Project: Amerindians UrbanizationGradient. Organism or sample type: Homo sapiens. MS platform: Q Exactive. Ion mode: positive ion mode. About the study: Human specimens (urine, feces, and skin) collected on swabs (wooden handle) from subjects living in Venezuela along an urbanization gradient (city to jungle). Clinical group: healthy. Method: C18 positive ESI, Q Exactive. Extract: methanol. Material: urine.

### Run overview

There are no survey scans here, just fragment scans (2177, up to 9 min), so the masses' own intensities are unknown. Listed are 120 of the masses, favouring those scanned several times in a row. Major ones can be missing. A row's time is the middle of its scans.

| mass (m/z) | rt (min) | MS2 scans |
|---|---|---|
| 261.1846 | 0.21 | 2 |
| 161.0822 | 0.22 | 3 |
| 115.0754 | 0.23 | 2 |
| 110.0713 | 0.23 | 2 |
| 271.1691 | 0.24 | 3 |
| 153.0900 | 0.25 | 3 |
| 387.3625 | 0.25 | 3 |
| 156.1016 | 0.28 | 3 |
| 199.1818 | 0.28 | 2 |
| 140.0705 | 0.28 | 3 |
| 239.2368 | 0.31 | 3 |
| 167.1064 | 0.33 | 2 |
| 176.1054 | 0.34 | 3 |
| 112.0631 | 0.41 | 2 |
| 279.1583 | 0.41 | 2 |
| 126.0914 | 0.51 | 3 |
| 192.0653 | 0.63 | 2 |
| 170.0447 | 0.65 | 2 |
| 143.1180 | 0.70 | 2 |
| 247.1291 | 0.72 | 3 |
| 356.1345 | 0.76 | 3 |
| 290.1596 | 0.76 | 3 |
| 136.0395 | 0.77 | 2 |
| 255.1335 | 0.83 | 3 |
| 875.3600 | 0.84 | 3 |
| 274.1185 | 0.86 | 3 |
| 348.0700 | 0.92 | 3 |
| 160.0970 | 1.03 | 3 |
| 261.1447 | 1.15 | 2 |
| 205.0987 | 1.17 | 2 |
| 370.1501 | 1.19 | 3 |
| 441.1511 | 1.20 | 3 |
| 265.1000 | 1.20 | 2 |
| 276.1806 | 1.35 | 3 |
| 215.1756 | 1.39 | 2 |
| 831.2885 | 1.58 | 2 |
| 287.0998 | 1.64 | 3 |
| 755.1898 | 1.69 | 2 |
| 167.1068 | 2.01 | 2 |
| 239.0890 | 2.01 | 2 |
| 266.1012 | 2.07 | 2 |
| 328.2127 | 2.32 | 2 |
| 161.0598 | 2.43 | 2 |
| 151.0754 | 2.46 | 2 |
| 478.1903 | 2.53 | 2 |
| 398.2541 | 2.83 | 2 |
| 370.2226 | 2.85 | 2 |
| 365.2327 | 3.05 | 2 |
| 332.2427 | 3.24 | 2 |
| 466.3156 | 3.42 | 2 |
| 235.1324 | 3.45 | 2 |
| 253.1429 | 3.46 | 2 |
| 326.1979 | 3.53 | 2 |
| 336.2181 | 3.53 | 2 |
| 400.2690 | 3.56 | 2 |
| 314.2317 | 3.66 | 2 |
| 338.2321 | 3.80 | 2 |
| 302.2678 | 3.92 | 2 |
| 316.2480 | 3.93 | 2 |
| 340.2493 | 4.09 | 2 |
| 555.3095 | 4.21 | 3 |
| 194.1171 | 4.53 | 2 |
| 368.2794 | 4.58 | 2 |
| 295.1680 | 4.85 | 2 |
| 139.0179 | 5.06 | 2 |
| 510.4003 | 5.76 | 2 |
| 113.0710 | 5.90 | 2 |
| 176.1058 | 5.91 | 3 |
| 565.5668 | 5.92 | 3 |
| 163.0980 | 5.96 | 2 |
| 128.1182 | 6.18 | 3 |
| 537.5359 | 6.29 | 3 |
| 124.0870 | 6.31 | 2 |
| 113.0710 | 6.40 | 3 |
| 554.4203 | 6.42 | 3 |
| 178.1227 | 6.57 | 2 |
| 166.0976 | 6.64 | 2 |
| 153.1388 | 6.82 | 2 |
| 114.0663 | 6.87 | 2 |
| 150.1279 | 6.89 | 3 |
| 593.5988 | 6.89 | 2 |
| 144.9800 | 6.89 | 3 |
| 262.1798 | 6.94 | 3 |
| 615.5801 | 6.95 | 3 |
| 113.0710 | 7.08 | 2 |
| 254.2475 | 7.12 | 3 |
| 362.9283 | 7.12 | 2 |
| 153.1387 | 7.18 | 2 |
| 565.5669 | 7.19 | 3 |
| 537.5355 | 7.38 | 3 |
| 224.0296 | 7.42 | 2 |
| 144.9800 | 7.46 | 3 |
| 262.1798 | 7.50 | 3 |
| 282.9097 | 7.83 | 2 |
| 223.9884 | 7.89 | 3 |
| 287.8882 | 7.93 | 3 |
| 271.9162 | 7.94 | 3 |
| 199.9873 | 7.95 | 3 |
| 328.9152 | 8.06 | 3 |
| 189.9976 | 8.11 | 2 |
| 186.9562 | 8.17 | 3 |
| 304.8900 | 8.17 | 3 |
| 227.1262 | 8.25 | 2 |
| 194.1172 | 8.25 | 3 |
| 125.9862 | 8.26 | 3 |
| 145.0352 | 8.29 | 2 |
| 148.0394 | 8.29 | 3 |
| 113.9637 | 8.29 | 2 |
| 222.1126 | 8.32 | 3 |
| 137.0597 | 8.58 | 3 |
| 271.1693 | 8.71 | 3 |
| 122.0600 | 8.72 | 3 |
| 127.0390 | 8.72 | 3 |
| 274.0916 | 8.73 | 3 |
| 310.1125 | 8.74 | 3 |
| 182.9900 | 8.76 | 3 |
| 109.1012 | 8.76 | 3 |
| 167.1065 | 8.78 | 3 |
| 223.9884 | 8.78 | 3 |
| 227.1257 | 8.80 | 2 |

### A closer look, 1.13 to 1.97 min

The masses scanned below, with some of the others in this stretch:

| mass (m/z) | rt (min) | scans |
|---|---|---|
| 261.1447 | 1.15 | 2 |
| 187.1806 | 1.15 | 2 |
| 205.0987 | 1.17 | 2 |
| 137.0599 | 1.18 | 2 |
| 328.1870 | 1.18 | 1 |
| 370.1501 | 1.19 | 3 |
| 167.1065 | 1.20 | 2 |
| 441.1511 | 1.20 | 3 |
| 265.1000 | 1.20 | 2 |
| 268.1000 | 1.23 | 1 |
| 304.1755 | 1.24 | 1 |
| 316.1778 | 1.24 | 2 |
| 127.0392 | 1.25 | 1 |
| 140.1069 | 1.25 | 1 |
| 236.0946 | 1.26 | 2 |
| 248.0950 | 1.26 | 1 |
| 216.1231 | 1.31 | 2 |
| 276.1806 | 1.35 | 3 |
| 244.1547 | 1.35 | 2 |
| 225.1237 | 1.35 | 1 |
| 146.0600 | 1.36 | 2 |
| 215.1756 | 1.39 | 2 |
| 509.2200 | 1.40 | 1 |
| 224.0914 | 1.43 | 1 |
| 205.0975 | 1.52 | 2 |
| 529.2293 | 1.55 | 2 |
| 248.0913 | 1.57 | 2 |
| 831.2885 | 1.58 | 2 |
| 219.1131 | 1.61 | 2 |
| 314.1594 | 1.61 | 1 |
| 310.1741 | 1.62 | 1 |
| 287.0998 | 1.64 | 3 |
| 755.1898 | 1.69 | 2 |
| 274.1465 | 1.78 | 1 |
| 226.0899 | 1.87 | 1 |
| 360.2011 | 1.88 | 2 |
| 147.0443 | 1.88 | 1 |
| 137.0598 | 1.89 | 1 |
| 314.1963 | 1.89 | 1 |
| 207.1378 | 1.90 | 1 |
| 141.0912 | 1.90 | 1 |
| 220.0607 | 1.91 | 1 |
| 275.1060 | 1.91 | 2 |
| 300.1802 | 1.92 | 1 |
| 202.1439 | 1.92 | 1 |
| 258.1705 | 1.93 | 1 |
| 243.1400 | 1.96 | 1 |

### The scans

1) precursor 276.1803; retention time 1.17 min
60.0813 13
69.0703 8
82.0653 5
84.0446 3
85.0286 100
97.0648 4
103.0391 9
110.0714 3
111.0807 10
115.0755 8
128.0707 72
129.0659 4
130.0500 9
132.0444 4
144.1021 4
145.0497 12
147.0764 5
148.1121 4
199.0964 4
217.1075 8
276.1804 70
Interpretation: Level 3: CAR 6:0;O | C13H25NO5 | [M+H]+.
Assigned peaks:
- 276.1804: C13H26NO5+ (precursor)
- 217.1075: C10H17O5+ (loss of C3H9N)
- 199.0964: C10H15O4+
- 145.0497: C6H9O4+
- 132.0444: C8H6NO+
- 130.0500: C5H8NO3+
- 128.0707: C6H10NO2+
- 115.0755: C6H11O2+
- 111.0807: C7H11O+
- 103.0391: C4H7O3+
- 85.0286: C4H5O2+
- 82.0653: C5H8N+
- 69.0703: C5H9+
- 60.0813: C3H10N+

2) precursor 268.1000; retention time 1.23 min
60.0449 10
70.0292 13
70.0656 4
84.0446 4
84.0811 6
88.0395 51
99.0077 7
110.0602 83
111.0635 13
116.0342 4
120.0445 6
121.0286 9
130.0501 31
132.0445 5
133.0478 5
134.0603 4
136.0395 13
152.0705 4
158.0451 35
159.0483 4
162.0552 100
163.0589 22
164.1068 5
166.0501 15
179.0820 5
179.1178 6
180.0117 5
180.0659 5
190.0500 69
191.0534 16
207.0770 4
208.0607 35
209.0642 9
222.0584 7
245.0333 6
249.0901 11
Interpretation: Tentative composition C13H18NO3S+.
Assigned peaks:
- 222.0584: C11H12NO2S+ (loss of C2H6O)
- 190.0500: C10H8NO3+
- 180.0659: C9H10NO3+ (loss of C4H8S)
- 180.0117: C8H6NO2S+ (loss of C5H12O)
- 166.0501: C8H8NO3+
- 164.1068: C10H14NO+
- 162.0552: C9H8NO2+
- 136.0395: C7H6NO2+
- 132.0445: C8H6NO+
- 130.0501: C5H8NO3+
- 121.0286: C7H5O2+
- 120.0445: C7H6NO+
- 110.0602: C6H8NO+
- 99.0077: C4H3O3+
- 88.0395: C3H6NO2+
- 84.0811: C5H10N+
- 84.0446: C4H6NO+
- 70.0292: C3H4NO+
- 60.0449: C2H6NO+

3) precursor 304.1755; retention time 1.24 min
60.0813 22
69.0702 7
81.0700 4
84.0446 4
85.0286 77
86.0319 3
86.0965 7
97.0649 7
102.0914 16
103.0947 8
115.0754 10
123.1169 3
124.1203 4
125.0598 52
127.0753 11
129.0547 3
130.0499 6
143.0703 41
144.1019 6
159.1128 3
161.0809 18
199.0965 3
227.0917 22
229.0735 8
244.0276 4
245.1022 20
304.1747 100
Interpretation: Fragments are those of a acylcarnitine. Mass fits CAR 7:1;O2, C14H25NO6, as [M+H]+. Only the carbons, unsaturation and extra oxygens of the chain are known.
Assigned peaks:
- 304.1747: C14H26NO6+ (precursor)
- 245.1022: C11H17O6+ (loss of C3H9N)
- 227.0917: C11H15O5+
- 161.0809: C7H13O4+
- 144.1019: C7H14NO2+
- 143.0703: C7H11O3+
- 130.0499: C5H8NO3+
- 129.0547: C6H9O3+
- 127.0753: C7H11O2+
- 125.0598: C7H9O2+
- 115.0754: C6H11O2+
- 102.0914: C5H12NO+
- 97.0649: C6H9O+
- 86.0965: C5H12N+
- 85.0286: C4H5O2+
- 84.0446: C4H6NO+
- 81.0700: C6H9+
- 69.0702: C5H9+
- 60.0813: C3H10N+

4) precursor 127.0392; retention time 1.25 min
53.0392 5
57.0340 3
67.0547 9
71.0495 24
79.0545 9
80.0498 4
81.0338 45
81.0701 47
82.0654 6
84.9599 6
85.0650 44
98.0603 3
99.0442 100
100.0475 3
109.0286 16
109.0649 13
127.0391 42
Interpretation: Ion formula C6H7O3+; adduct and structure open.
Assigned peaks:
- 127.0391: C6H7O3+ (precursor)
- 109.0286: C6H5O2+ (loss of H2O)
- 99.0442: C5H7O2+ (loss of CO)
- 81.0338: C5H5O+ (loss of CH2O2)
- 71.0495: C4H7O+ (loss of C2O2)
- 53.0392: C4H5+ (loss of C2H2O3)

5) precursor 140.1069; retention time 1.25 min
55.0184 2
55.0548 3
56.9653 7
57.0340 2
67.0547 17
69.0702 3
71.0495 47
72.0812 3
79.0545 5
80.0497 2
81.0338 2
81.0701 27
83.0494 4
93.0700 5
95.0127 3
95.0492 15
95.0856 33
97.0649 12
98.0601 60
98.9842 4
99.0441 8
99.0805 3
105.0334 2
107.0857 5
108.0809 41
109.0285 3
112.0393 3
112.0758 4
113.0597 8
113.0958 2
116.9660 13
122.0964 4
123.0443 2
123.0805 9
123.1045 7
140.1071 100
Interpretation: Ion formula C8H14NO+; adduct and structure open. May be an in-source fragment.
Assigned peaks:
- 140.1071: C8H14NO+ (precursor)
- 123.0805: C8H11O+ (loss of NH3)
- 122.0964: C8H12N+ (loss of H2O)
- 112.0758: C6H10NO+ (loss of C2H4)
- 108.0809: C7H10N+ (loss of CH4O)
- 99.0805: C6H11O+ (loss of C2H3N)
- 98.0601: C5H8NO+ (loss of C3H6)
- 97.0649: C6H9O+ (loss of C2H5N)
- 95.0856: C7H11+ (loss of CH3NO)
- 95.0492: C6H7O+ (loss of C2H7N)
- 93.0700: C7H9+ (loss of CH5NO)
- 83.0494: C5H7O+ (loss of C3H7N)
- 81.0701: C6H9+ (loss of C2H5NO)
- 81.0338: C5H5O+ (loss of C3H9N)
- 79.0545: C6H7+ (loss of C2H7NO)
- 72.0812: C4H10N+ (loss of C4H4O)
- 71.0495: C4H7O+ (loss of C4H7N)
- 69.0702: C5H9+ (loss of C3H5NO)
- 67.0547: C5H7+ (loss of C3H7NO)
- 55.0548: C4H7+ (loss of C4H7NO)

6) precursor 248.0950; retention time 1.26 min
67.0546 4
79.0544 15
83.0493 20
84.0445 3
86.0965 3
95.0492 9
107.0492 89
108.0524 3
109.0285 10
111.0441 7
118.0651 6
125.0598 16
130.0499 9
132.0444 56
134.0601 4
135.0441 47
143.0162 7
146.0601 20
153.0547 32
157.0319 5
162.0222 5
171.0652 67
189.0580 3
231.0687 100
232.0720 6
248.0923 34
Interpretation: Precursor ion composition C10H18NO4S+; no structure assigned.
Assigned peaks:
- 248.0923: C10H18NO4S+ (precursor)
- 231.0687: C10H15O4S+ (loss of NH3)
- 171.0652: C8H11O4+ (loss of C2H7NS)
- 162.0222: C5H8NO3S+ (loss of C5H10O)
- 157.0319: C7H9O2S+ (loss of C3H9NO2)
- 153.0547: C8H9O3+
- 146.0601: C9H8NO+
- 143.0162: C6H7O2S+
- 135.0441: C8H7O2+
- 134.0601: C8H8NO+
- 132.0444: C8H6NO+
- 130.0499: C5H8NO3+
- 125.0598: C7H9O2+
- 118.0651: C8H8N+
- 111.0441: C6H7O2+
- 109.0285: C6H5O2+
- 107.0492: C7H7O+
- 95.0492: C6H7O+
- 83.0493: C5H7O+
- 79.0544: C6H7+
- 67.0546: C5H7+

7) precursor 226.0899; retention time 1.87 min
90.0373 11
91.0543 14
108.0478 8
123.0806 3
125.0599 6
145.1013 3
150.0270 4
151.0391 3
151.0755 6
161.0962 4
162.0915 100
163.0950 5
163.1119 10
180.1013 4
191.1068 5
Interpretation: Ion C11H16NO2S+, likely [M+H]+ of C11H15NO2S; structure open. Likely class: Benzene and substituted derivatives.
Assigned peaks:
- 163.1119: C11H15O+ (loss of HNOS)
- 162.0915: C10H12NO+ (loss of CH4OS)
- 151.0755: C9H11O2+ (loss of C2H5NS)
- 125.0599: C7H9O2+
- 108.0478: C3H10NOS+
- 91.0543: C7H7+
- 90.0373: C3H8NS+
Structure candidates for C11H15NO2S [M+H]+, most likely first:
- CS(=O)CCNC(=O)Cc1ccccc1 (in silico): 0.17
- not listed: 0.83

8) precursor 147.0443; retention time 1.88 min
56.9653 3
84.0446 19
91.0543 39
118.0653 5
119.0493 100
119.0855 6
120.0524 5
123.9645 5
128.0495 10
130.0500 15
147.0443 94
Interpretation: Ion formula C9H7O2+; adduct and structure open.
Assigned peaks:
- 147.0443: C9H7O2+ (precursor)
- 119.0493: C8H7O+ (loss of CO)
- 91.0543: C7H7+ (loss of C2O2)

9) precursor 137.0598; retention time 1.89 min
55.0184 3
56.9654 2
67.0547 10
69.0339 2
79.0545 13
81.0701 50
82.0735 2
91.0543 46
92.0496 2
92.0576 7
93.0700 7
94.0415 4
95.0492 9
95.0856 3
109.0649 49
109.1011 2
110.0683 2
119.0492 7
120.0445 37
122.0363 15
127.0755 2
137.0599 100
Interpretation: Ion C8H9O2+, likely [M+H]+ of C8H8O2; structure open.
Assigned peaks:
- 137.0599: C8H9O2+ (precursor)
- 122.0363: C7H6O2+•
- 119.0492: C8H7O+ (loss of H2O)
- 109.0649: C7H9O+ (loss of CO)
- 95.0492: C6H7O+ (loss of C2H2O)
- 93.0700: C7H9+ (loss of CO2)
- 91.0543: C7H7+ (loss of CH2O2)
- 81.0701: C6H9+ (loss of C2O2)
- 79.0545: C6H7+ (loss of C2H2O2)
- 67.0547: C5H7+ (loss of C3H2O2)
- 55.0184: C3H3O+ (loss of C5H6O)
Structure candidates for C8H8O2 [M+H]+, most likely first:
- 4-ethylcyclohexa-3,5-diene-1,2-dione, CCC1=CC(=O)C(=O)C=C1: 0.05
- 3-ethylcyclohexa-3,5-diene-1,2-dione, CCC1=CC=CC(=O)C1=O: 0.05
- 2,6-Dimethylbenzoquinone, CC1=CC(=O)C=C(C)C1=O: 0.04
- not listed: 0.86

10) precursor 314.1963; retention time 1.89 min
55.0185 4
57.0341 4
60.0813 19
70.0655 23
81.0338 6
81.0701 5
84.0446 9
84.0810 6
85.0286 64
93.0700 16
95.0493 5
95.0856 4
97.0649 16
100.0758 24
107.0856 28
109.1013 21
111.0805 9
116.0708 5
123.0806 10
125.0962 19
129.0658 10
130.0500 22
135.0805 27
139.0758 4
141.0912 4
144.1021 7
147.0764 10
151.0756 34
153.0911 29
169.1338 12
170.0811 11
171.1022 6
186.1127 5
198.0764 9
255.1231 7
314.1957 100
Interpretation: CAR 9:2;O, C16H27NO5, [M+H]+; acylcarnitine by its class-specific fragments.
Assigned peaks:
- 314.1957: C16H28NO5+ (precursor)
- 255.1231: C13H19O5+ (loss of C3H9N)
- 198.0764: C9H12NO4+
- 186.1127: C9H16NO3+
- 171.1022: C9H15O3+
- 170.0811: C8H12NO3+
- 153.0911: C9H13O2+
- 151.0756: C9H11O2+
- 144.1021: C7H14NO2+
- 141.0912: C8H13O2+
- 139.0758: C8H11O2+
- 135.0805: C9H11O+
- 130.0500: C5H8NO3+
- 125.0962: C8H13O+
- 123.0806: C8H11O+
- 116.0708: C5H10NO2+
- 111.0805: C7H11O+
- 109.1013: C8H13+
- 107.0856: C8H11+
- 100.0758: C5H10NO+
- 97.0649: C6H9O+
- 95.0856: C7H11+
- 95.0493: C6H7O+
- 93.0700: C7H9+
- 85.0286: C4H5O2+
- 84.0810: C5H10N+
- 84.0446: C4H6NO+
- 81.0701: C6H9+
- 81.0338: C5H5O+
- 70.0655: C4H8N+
- 60.0813: C3H10N+
- 57.0341: C3H5O+
- 55.0185: C3H3O+

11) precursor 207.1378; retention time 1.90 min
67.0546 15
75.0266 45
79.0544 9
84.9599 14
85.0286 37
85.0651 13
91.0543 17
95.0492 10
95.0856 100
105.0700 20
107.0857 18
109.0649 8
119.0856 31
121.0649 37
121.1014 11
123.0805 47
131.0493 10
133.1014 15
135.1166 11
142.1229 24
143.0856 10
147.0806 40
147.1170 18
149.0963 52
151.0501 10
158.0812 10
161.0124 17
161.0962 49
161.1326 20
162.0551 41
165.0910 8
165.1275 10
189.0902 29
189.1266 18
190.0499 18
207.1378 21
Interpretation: Ion formula C13H19O2+; adduct and structure open.
Assigned peaks:
- 207.1378: C13H19O2+ (precursor)
- 189.1266: C13H17O+ (loss of H2O)
- 165.1275: C11H17O+ (loss of C2H2O)
- 165.0910: C10H13O2+ (loss of C3H6)
- 161.1326: C12H17+ (loss of CH2O2)
- 161.0962: C11H13O+ (loss of C2H6O)
- 149.0963: C10H13O+ (loss of C3H6O)
- 147.1170: C11H15+ (loss of C2H4O2)
- 147.0806: C10H11O+ (loss of C3H8O)
- 143.0856: C11H11+
- 135.1166: C10H15+ (loss of C3H4O2)
- 133.1014: C10H13+ (loss of C3H6O2)
- 123.0805: C8H11O+ (loss of C5H8O)
- 121.1014: C9H13+ (loss of C4H6O2)
- 121.0649: C8H9O+ (loss of C5H10O)
- 119.0856: C9H11+ (loss of C4H8O2)
- 109.0649: C7H9O+ (loss of C6H10O)
- 107.0857: C8H11+
- 105.0700: C8H9+
- 95.0856: C7H11+
- 95.0492: C6H7O+
- 91.0543: C7H7+
- 85.0651: C5H9O+
- 85.0286: C4H5O2+
- 79.0544: C6H7+
- 67.0546: C5H7+

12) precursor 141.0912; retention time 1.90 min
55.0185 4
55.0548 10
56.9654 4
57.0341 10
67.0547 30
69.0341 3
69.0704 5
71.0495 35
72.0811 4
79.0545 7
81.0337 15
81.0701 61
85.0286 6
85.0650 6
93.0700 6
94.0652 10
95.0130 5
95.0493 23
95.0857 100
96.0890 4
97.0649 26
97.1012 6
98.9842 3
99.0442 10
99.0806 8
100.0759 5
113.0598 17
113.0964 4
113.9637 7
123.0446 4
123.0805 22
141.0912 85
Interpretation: Ion formula C8H13O2+; adduct and structure open.
Assigned peaks:
- 141.0912: C8H13O2+ (precursor)
- 123.0805: C8H11O+ (loss of H2O)
- 113.0964: C7H13O+ (loss of CO)
- 113.0598: C6H9O2+ (loss of C2H4)
- 99.0806: C6H11O+ (loss of C2H2O)
- 99.0442: C5H7O2+ (loss of C3H6)
- 97.1012: C7H13+ (loss of CO2)
- 97.0649: C6H9O+ (loss of C2H4O)
- 95.0857: C7H11+ (loss of CH2O2)
- 95.0493: C6H7O+ (loss of C2H6O)
- 93.0700: C7H9+ (loss of CH4O2)
- 85.0650: C5H9O+ (loss of C3H4O)
- 85.0286: C4H5O2+ (loss of C4H8)
- 81.0701: C6H9+ (loss of C2H4O2)
- 81.0337: C5H5O+ (loss of C3H8O)
- 79.0545: C6H7+ (loss of C2H6O2)
- 71.0495: C4H7O+ (loss of C4H6O)
- 69.0704: C5H9+ (loss of C3H4O2)
- 67.0547: C5H7+ (loss of C3H6O2)
- 57.0341: C3H5O+ (loss of C5H8O)
- 55.0548: C4H7+ (loss of C4H6O2)

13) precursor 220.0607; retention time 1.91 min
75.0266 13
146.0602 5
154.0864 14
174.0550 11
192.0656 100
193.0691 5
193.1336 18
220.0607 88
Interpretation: Ion C11H10NO4+, likely [M+H]+ of C11H9NO4; structure open.
Assigned peaks:
- 220.0607: C11H10NO4+ (precursor)
- 192.0656: C10H10NO3+ (loss of CO)
- 174.0550: C10H8NO2+ (loss of CH2O2)
- 146.0602: C9H8NO+ (loss of C2H2O3)
Structure candidates for C11H9NO4 [M+H]+, most likely first:
- 4-hydroxy-8-methoxyquinoline-2-carboxylic acid, COc1cccc2c(O)cc(C(=O)O)nc12: 0.27
- 6-Methoxykynurenic acid, COc1ccc2[nH]c(C(=O)O)cc(=O)c2c1: 0.04
- 3-hydroxy-8-methyl-4-oxo-1H-quinoline-2-carboxylic acid, Cc1cccc2c(=O)c(O)c(C(=O)O)[nH]c12: 0.03
- not listed: 0.66

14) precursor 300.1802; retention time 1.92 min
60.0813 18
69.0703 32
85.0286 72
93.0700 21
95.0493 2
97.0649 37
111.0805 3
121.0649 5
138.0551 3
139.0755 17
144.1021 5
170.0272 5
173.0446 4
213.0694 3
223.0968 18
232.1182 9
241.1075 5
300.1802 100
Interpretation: Fragments are those of a acylcarnitine. Mass fits CAR 8:2;O, C15H25NO5, as [M+H]+. Only the carbons, unsaturation and extra oxygens of the chain are known.
Assigned peaks:
- 300.1802: C15H26NO5+ (precursor)
- 241.1075: C12H17O5+ (loss of C3H9N)
- 232.1182: C10H18NO5+ (loss of C5H8)
- 223.0968: C12H15O4+
- 173.0446: C7H9O5+
- 144.1021: C7H14NO2+
- 139.0755: C8H11O2+
- 121.0649: C8H9O+
- 97.0649: C6H9O+
- 93.0700: C7H9+
- 85.0286: C4H5O2+
- 69.0703: C5H9+
- 60.0813: C3H10N+

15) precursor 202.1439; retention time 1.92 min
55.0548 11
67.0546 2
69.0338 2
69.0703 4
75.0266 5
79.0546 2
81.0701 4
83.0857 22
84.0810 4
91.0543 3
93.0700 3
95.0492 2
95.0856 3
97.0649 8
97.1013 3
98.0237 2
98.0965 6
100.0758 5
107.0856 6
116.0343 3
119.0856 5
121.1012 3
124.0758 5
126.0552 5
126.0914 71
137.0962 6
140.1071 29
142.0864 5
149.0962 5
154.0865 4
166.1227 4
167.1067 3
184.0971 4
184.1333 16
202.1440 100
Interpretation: Tentative composition C10H20NO3+.
Assigned peaks:
- 202.1440: C10H20NO3+ (precursor)
- 184.1333: C10H18NO2+ (loss of H2O)
- 166.1227: C10H16NO+ (loss of 2 H2O)
- 154.0865: C8H12NO2+
- 149.0962: C10H13O+ (loss of 2 H2O + NH3)
- 142.0864: C7H12NO2+ (loss of C3H8O)
- 140.1071: C8H14NO+ (loss of C2H6O2)
- 137.0962: C9H13O+
- 126.0914: C7H12NO+ (loss of C3H8O2)
- 124.0758: C7H10NO+
- 121.1012: C9H13+
- 119.0856: C9H11+
- 116.0343: C4H6NO3+ (loss of C6H14)
- 107.0856: C8H11+
- 100.0758: C5H10NO+
- 98.0965: C6H12N+
- 97.1013: C7H13+
- 97.0649: C6H9O+
- 95.0856: C7H11+
- 84.0810: C5H10N+
- 83.0857: C6H11+
- 81.0701: C6H9+
- 69.0703: C5H9+
- 55.0548: C4H7+

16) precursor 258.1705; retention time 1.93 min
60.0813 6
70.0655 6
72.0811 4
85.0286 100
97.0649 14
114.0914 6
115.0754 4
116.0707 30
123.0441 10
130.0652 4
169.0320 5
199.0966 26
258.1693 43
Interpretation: [M+H]+ of CAR 6:1, C13H23NO4 (rule-based lipid annotation).
Assigned peaks:
- 258.1693: C13H24NO4+ (precursor)
- 199.0966: C10H15O4+ (loss of C3H9N)
- 123.0441: C7H7O2+
- 116.0707: C5H10NO2+
- 114.0914: C6H12NO+
- 97.0649: C6H9O+
- 85.0286: C4H5O2+
- 70.0655: C4H8N+
- 60.0813: C3H10N+

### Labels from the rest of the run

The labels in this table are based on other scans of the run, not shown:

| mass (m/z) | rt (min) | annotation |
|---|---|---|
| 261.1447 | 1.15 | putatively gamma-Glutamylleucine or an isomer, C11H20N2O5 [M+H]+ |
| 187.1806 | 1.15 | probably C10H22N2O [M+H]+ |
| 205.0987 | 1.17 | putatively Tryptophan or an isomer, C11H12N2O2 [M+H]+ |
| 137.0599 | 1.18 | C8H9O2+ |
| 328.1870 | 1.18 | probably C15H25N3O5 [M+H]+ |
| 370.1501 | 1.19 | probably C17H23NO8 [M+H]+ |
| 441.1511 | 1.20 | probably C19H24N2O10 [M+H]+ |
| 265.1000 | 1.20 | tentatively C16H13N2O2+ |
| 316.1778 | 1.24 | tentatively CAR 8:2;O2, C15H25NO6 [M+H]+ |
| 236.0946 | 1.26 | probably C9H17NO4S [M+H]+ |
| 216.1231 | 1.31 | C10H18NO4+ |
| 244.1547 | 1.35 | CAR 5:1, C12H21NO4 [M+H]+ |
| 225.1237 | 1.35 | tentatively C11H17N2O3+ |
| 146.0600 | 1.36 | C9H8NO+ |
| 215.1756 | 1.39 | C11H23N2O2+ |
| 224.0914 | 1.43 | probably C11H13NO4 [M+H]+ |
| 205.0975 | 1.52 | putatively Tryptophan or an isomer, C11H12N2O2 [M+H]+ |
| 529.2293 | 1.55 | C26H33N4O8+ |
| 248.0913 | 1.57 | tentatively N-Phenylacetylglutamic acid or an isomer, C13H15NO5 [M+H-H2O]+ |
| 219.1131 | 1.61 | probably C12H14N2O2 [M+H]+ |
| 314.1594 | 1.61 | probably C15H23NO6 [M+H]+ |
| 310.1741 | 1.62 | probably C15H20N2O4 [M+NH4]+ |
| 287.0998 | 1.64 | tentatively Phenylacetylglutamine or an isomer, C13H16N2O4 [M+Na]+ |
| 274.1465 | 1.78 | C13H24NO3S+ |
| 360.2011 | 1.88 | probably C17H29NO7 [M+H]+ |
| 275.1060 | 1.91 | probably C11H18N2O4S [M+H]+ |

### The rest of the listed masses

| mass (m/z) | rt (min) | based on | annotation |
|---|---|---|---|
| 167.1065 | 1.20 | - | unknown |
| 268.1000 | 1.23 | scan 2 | tentatively C13H18NO3S+ |
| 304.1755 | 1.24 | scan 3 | CAR 7:1;O2, C14H25NO6 [M+H]+ |
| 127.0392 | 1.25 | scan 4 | C6H7O3+ |
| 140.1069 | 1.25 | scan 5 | C8H14NO+ |
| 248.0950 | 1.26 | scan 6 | C10H18NO4S+ |
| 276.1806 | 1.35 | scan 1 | CAR 6:0;O, C13H25NO5 [M+H]+ |
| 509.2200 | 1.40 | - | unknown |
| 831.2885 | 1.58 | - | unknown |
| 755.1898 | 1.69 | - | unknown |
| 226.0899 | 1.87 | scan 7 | probably C11H15NO2S [M+H]+ |
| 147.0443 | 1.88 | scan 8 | C9H7O2+ |
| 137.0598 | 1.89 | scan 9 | probably C8H8O2 [M+H]+ |
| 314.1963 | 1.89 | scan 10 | CAR 9:2;O, C16H27NO5 [M+H]+ |
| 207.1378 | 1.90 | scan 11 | C13H19O2+ |
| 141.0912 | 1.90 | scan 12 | C8H13O2+ |
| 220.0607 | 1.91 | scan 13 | probably C11H9NO4 [M+H]+ |
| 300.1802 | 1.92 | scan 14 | CAR 8:2;O, C15H25NO5 [M+H]+ |
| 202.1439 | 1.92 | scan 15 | tentatively C10H20NO3+ |
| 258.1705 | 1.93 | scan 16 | CAR 6:1, C13H23NO4 [M+H]+ |
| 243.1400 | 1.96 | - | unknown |